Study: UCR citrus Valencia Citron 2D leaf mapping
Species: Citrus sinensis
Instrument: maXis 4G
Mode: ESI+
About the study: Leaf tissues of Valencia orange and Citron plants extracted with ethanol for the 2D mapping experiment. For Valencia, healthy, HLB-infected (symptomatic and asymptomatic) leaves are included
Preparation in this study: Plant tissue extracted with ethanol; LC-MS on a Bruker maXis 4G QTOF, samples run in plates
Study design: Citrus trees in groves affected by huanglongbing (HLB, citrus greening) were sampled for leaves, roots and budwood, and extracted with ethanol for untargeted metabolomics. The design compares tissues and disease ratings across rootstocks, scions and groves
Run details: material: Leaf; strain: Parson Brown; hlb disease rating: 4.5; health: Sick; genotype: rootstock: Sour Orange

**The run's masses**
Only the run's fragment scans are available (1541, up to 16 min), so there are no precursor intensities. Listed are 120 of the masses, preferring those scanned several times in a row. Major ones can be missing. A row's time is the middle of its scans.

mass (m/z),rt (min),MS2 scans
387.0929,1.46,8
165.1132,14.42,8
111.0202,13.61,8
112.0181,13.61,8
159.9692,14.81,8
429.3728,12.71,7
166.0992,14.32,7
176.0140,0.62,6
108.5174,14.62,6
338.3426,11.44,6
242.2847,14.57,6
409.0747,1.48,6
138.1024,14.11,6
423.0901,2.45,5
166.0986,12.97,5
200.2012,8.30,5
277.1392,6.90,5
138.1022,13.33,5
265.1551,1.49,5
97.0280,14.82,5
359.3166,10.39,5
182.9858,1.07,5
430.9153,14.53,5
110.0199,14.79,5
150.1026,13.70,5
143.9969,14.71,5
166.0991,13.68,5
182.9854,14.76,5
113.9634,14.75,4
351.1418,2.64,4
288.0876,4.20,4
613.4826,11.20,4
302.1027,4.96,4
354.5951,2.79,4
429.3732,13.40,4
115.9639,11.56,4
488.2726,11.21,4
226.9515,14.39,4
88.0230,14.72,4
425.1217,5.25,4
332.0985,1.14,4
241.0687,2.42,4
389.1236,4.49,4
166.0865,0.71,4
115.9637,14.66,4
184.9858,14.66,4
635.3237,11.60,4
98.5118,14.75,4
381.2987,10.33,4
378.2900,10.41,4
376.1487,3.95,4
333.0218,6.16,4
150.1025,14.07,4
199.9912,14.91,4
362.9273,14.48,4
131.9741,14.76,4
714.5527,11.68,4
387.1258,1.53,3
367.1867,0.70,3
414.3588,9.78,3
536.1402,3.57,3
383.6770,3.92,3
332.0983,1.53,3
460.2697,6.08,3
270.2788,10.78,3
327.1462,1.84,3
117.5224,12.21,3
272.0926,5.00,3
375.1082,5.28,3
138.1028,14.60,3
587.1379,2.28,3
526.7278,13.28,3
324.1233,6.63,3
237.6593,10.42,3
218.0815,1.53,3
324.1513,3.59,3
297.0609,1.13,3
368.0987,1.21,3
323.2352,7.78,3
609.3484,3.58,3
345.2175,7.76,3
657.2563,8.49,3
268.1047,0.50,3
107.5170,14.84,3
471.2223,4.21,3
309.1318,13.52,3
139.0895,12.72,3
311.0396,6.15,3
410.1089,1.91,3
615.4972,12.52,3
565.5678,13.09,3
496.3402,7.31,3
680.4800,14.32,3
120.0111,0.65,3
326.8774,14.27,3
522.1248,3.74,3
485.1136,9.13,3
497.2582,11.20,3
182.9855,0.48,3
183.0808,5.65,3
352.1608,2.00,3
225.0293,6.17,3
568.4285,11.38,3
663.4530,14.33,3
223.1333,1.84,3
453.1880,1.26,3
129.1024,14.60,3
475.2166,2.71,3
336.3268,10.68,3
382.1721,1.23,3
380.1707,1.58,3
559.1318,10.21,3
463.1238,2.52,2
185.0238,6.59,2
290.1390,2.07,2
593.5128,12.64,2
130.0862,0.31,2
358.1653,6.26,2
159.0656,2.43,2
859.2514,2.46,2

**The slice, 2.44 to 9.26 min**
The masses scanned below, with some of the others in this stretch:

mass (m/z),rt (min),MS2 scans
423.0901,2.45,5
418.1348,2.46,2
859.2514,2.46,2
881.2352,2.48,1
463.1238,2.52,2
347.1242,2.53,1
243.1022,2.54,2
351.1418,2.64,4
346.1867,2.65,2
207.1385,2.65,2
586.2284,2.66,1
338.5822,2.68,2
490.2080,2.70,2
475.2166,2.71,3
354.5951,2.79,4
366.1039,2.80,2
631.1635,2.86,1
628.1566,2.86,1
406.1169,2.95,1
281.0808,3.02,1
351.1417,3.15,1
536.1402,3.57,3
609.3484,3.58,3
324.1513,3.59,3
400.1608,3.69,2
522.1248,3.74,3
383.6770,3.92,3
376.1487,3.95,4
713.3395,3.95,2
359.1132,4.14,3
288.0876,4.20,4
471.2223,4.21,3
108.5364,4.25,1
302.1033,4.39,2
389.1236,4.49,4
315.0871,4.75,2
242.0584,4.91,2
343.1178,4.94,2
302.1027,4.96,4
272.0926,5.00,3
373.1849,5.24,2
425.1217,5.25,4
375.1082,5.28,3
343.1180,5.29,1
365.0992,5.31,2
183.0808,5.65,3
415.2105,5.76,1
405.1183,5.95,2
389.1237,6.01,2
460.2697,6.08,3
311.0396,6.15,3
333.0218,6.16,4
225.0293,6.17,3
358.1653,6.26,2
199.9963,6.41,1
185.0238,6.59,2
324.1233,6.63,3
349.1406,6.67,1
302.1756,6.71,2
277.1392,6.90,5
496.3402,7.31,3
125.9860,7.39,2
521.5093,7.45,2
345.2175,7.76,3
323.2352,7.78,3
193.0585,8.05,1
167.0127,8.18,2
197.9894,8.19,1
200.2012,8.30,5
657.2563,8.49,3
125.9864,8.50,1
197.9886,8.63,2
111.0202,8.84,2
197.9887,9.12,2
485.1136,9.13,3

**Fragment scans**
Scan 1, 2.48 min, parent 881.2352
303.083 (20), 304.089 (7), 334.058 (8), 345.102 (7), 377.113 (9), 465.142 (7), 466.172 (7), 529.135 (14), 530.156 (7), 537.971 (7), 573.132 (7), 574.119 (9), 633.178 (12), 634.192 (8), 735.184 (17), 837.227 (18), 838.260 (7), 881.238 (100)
Ion formula probably C37H46NaO23+. Another ion of the same compound would help confirm this. (p = 0.75).
Peak assignments:
- 881.238 = precursor
- 377.113 = C24H18NaO3+
- 345.102 = C11H21O12+
- 303.083 = C14H16NaO6+

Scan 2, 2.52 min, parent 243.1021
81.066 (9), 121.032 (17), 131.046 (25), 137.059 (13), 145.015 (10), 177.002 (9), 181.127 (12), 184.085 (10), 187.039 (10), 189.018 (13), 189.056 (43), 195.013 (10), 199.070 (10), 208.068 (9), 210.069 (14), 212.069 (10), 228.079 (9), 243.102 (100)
Ion formula C15H15O3+; adduct and structure open.

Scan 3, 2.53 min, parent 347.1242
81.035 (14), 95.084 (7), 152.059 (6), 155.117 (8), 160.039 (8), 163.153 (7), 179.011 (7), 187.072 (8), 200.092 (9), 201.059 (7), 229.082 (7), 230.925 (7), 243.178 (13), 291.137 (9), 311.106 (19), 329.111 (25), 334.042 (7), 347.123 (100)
Ion formula probably C17H19N2O6+. This spectrum alone may not be enough to confirm it.

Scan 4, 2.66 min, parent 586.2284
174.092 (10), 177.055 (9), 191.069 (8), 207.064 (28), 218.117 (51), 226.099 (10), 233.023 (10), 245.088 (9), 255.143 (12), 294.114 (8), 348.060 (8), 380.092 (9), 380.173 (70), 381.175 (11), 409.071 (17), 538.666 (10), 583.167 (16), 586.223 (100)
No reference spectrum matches. Candidate ion formulas, none certain: C30H36NO11+ 0.32.

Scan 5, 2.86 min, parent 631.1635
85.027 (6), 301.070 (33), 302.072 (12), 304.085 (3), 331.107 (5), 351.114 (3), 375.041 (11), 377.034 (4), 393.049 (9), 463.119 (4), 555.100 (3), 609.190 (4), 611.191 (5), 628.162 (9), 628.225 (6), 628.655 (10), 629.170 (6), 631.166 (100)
Ion formula probably C28H32NaO15+. (p = 0.70).
Peak assignments:
- 631.166 = precursor
- 375.041 = C10H15O15+
- 351.114 = C10H23O13+

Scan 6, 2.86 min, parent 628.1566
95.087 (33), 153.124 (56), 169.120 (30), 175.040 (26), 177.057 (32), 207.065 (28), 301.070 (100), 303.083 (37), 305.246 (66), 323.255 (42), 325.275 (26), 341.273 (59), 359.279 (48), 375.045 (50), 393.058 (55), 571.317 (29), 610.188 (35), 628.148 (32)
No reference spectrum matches. Formula: undetermined. By mass alone: 95.087 C7H11+.

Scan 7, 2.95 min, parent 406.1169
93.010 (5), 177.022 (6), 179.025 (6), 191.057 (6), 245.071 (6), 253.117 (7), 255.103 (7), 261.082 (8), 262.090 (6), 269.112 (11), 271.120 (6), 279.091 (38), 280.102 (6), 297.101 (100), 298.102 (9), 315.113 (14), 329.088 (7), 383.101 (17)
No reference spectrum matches. Candidate ion formulas, none certain: C16H24NO9S+ 0.16.

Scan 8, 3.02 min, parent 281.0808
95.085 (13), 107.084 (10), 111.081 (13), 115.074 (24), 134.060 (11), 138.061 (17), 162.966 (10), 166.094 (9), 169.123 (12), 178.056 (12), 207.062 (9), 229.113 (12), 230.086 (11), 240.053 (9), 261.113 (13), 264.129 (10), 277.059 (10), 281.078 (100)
Ion formula probably C15H14NaO4+. Another ion of the same compound would help confirm this.

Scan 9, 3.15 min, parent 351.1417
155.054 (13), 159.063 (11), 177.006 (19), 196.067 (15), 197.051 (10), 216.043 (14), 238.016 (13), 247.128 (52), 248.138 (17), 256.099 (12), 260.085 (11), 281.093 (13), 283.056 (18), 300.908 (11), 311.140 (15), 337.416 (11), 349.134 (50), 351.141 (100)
Ion formula probably C16H24NaO7+. Another ion of the same compound would help confirm this. Some main peaks are unassigned, so the spectrum may be mixed.

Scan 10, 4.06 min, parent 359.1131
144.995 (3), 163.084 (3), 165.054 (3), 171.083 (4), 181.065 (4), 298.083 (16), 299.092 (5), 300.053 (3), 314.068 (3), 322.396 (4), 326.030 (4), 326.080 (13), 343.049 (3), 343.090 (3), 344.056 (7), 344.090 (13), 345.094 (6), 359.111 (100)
Ion formula probably C19H19O7+.

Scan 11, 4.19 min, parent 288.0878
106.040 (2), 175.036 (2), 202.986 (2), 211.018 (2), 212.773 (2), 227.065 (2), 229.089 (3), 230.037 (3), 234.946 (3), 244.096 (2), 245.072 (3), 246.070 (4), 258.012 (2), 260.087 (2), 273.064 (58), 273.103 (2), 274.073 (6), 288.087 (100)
Ion formula probably C15H14NO5+. (p = 0.54).
Peak assignments:
- 288.087 = precursor
- 274.073 = C14H12NO5+
- 244.096 = C14H14NO3+

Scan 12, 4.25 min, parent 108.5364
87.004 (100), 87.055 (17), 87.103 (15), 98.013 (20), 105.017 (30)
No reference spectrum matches. Formula: undetermined.

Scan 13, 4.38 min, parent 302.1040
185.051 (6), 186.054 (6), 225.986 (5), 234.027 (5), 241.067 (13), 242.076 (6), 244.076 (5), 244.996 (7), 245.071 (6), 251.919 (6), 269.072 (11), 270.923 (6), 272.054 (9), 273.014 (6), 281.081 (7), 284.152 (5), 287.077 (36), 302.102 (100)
Ion formula C16H16NO5+; adduct and structure open. This scan alone may not settle the call.

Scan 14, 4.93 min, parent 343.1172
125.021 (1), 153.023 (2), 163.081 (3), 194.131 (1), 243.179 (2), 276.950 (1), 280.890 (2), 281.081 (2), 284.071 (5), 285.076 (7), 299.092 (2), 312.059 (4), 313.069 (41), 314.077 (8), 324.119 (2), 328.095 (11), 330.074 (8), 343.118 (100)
Likely formula C19H18O6 ([M+H]+, ion C19H19O6+). This scan alone may not settle the call. (p = 0.76).
Peak assignments:
- 343.118 = precursor
- 313.069 = C17H13O6+
- 299.092 = C17H15O5+
- 285.076 = C16H13O5+
- 281.081 = C17H13O4+

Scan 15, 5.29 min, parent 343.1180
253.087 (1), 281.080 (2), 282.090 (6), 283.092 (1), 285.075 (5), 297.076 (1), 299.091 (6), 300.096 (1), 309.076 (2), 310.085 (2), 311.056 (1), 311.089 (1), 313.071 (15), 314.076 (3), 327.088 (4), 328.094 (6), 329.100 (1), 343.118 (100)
Scutellarein tetramethyl ether, C19H18O6, [M+H]+, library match (level 2). SMILES COc1ccc(-c2cc(=O)c3c(OC)c(OC)c(OC)cc3o2)cc1.
Peak assignments:
- 343.118 = precursor
- 327.088 = C18H15O6+
- 313.071 = C17H13O6+
- 311.089 = C18H15O5+
- 309.076 = C18H13O5+
- 299.091 = C17H15O5+
- 297.076 = C17H13O5+
- 285.075 = C16H13O5+
- 281.080 = C17H13O4+
- 253.087 = C16H13O3+

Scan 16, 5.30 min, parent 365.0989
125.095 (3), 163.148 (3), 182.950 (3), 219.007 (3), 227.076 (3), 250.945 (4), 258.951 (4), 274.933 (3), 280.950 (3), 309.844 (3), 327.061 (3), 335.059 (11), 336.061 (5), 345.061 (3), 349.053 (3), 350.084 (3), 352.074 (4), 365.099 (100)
Comes out with scan 15, and the two masses fit one molecule, C19H18O6, as [M+H]+ there and [M+Na]+ here. The ion is then C19H18NaO6+.

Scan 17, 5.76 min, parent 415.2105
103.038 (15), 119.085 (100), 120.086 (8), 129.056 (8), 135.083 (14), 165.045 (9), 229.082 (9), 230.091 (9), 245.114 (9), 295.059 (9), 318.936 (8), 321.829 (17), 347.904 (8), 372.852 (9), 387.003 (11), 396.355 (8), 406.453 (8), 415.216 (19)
Likely formula C24H30O6 ([M+H]+, ion C24H31O6+). (p = 0.71).
Peak assignments:
- 415.216 = precursor
- 129.056 = C6H9O3+
- 119.085 = C9H11+
- 103.038 = C4H7O3+

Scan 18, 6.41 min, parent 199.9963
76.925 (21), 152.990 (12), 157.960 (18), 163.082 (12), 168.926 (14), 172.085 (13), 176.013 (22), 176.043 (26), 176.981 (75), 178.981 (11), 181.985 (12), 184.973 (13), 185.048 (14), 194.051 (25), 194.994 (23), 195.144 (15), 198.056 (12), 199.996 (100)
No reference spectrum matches. Formula: undetermined. Losses from the precursor: H2O to 181.985.

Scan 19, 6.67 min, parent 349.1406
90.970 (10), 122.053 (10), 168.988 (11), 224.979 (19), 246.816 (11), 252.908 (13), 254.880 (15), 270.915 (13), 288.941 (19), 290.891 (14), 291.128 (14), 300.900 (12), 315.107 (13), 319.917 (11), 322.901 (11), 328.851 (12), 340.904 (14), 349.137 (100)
Ion formula probably C20H22NaO4+. Another ion of the same compound would help confirm this. Some main peaks are unassigned, so the spectrum may be mixed.

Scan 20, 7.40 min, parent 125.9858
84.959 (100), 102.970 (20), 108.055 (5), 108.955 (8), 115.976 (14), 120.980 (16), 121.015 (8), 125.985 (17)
Likely calcium adduct ion: CaC3H4NO2+. (p = 0.65)

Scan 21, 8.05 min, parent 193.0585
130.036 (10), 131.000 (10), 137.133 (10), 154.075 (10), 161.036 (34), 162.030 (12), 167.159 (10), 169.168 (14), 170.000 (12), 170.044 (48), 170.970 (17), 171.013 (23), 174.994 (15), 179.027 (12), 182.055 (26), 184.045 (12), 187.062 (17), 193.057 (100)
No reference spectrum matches. Formula: undetermined.

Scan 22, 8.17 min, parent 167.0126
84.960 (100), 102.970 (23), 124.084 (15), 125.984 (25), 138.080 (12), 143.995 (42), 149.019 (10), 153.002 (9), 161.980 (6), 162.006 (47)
Reads as inorganic or metal-containing ion. (p = 0.80)

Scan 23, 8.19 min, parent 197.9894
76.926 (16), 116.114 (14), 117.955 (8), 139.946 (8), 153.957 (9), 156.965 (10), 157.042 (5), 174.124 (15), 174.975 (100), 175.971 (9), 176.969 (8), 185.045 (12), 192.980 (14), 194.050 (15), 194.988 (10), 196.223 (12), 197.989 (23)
Reads as inorganic or metal-containing ion. This scan alone may not settle the call. (p = 0.76)

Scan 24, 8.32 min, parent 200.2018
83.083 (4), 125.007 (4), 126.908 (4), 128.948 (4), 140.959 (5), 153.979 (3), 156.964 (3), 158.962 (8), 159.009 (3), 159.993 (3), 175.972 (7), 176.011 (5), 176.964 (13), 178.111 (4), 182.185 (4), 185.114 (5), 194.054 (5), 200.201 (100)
Ion formula probably C12H26NO+. This scan alone may not settle the call.

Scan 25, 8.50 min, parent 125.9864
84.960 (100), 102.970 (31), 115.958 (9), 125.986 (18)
Likely calcium adduct ion: CaC3H4NO2+. (p = 0.65)

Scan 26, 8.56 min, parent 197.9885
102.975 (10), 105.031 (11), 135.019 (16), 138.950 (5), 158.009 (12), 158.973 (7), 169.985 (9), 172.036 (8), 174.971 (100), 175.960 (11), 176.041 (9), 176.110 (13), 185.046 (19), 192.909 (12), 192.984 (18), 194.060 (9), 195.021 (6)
Reads as inorganic or metal-containing ion. This scan alone may not settle the call. (p = 0.78)

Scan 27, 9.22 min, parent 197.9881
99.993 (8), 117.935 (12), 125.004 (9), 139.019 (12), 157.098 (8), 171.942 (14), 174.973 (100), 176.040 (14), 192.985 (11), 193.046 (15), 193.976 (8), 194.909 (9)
Reads as inorganic or metal-containing ion. This scan alone may not settle the call. (p = 0.77)

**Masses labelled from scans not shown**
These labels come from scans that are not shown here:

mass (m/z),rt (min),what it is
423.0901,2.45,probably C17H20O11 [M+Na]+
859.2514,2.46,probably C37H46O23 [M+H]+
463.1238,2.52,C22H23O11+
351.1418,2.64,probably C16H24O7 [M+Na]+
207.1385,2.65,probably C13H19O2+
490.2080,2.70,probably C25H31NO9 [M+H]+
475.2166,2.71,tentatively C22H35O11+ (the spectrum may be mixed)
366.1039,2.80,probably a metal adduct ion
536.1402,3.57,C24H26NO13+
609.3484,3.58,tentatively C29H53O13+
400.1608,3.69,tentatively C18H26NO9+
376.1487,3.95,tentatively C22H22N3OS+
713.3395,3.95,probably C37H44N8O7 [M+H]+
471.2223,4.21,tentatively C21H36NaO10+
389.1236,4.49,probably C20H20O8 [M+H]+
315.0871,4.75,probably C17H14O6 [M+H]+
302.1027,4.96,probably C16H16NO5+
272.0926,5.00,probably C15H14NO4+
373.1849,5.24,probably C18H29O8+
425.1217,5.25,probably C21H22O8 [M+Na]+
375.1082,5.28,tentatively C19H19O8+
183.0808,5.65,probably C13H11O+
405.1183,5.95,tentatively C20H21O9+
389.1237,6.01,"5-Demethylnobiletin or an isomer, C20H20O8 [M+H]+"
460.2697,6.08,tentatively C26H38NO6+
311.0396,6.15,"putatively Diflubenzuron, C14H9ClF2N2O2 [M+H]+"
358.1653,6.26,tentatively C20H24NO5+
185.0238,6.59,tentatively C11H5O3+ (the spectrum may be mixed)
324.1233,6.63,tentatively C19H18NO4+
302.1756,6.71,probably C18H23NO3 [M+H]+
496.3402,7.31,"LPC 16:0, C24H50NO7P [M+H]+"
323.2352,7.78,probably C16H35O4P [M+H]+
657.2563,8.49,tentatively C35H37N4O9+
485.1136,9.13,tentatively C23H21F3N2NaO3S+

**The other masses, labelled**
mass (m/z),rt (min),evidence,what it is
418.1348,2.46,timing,probably [M+NH4]+ of the molecule that gives 423.0901 (C17H20O11)
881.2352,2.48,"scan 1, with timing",probably [M+Na]+ of the molecule that gives 859.2514 (C37H46O23)
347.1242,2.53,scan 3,tentatively C17H19N2O6+
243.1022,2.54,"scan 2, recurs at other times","probably C15H15O3+ (perhaps background, or a peak's tail)"
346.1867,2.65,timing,probably [M+NH4]+ of the molecule that gives 351.1418 (C16H24O7)
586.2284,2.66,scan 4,no label
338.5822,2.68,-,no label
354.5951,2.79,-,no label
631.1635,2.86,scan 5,tentatively C28H32NaO15+
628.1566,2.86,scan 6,no label
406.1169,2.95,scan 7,no label
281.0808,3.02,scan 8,tentatively C15H14NaO4+
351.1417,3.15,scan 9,tentatively C16H24NaO7+ (the spectrum may be mixed)
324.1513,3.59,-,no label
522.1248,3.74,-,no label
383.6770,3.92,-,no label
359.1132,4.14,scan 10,tentatively C19H19O7+
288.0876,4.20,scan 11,tentatively C15H14NO5+
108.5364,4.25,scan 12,no label
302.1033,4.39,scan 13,probably C16H16NO5+
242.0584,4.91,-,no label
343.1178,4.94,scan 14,probably C19H18O6 [M+H]+
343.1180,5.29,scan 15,"putatively Scutellarein tetramethyl ether, C19H18O6 [M+H]+"
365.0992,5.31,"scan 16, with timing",probably [M+Na]+ of the molecule that gives 343.1180 (putatively Scutellarein tetramethyl ether)
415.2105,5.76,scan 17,probably C24H30O6 [M+H]+
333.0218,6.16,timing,probably [M+Na]+ of the molecule that gives 311.0396 (putatively Diflubenzuron)
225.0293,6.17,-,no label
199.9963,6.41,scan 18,no label
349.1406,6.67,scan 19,tentatively C20H22NaO4+ (the spectrum may be mixed)
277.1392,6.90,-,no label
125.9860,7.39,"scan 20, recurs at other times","probably a calcium adduct ion (perhaps background, or a peak's tail)"
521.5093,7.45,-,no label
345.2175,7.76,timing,probably [M+Na]+ of the molecule that gives 323.2352 (C16H35O4P)
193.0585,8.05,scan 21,no label
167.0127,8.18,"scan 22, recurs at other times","probably an inorganic or metal-containing ion (perhaps background, or a peak's tail)"
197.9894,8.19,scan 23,probably an inorganic or metal-containing ion
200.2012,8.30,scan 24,tentatively C12H26NO+
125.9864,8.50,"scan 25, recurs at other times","probably a calcium adduct ion (perhaps background, or a peak's tail)"
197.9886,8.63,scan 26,probably an inorganic or metal-containing ion
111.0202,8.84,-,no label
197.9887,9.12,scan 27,probably an inorganic or metal-containing ion

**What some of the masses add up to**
- At 2.45 min, 2 masses probably come from one molecule, C17H20O11: 423.0901 [M+Na]+ and 418.1348 [M+NH4]+.
- At 2.46 min, 2 masses probably come from one molecule, C37H46O23: 859.2514 [M+H]+ and 881.2352 [M+Na]+.
- At 2.64 min, 2 masses probably come from one molecule, C16H24O7: 351.1418 [M+Na]+ and 346.1867 [M+NH4]+.
- At 5.29 min, 2 masses probably come from one molecule, putatively Scutellarein tetramethyl ether (C19H18O6): 343.1180 [M+H]+ and 365.0992 [M+Na]+.
- At 6.15 min, 2 masses probably come from one molecule, putatively Diflubenzuron (C14H9ClF2N2O2): 311.0396 [M+H]+ and 333.0218 [M+Na]+.
- At 7.78 min, 2 masses probably come from one molecule, C16H35O4P: 323.2352 [M+H]+ and 345.2175 [M+Na]+.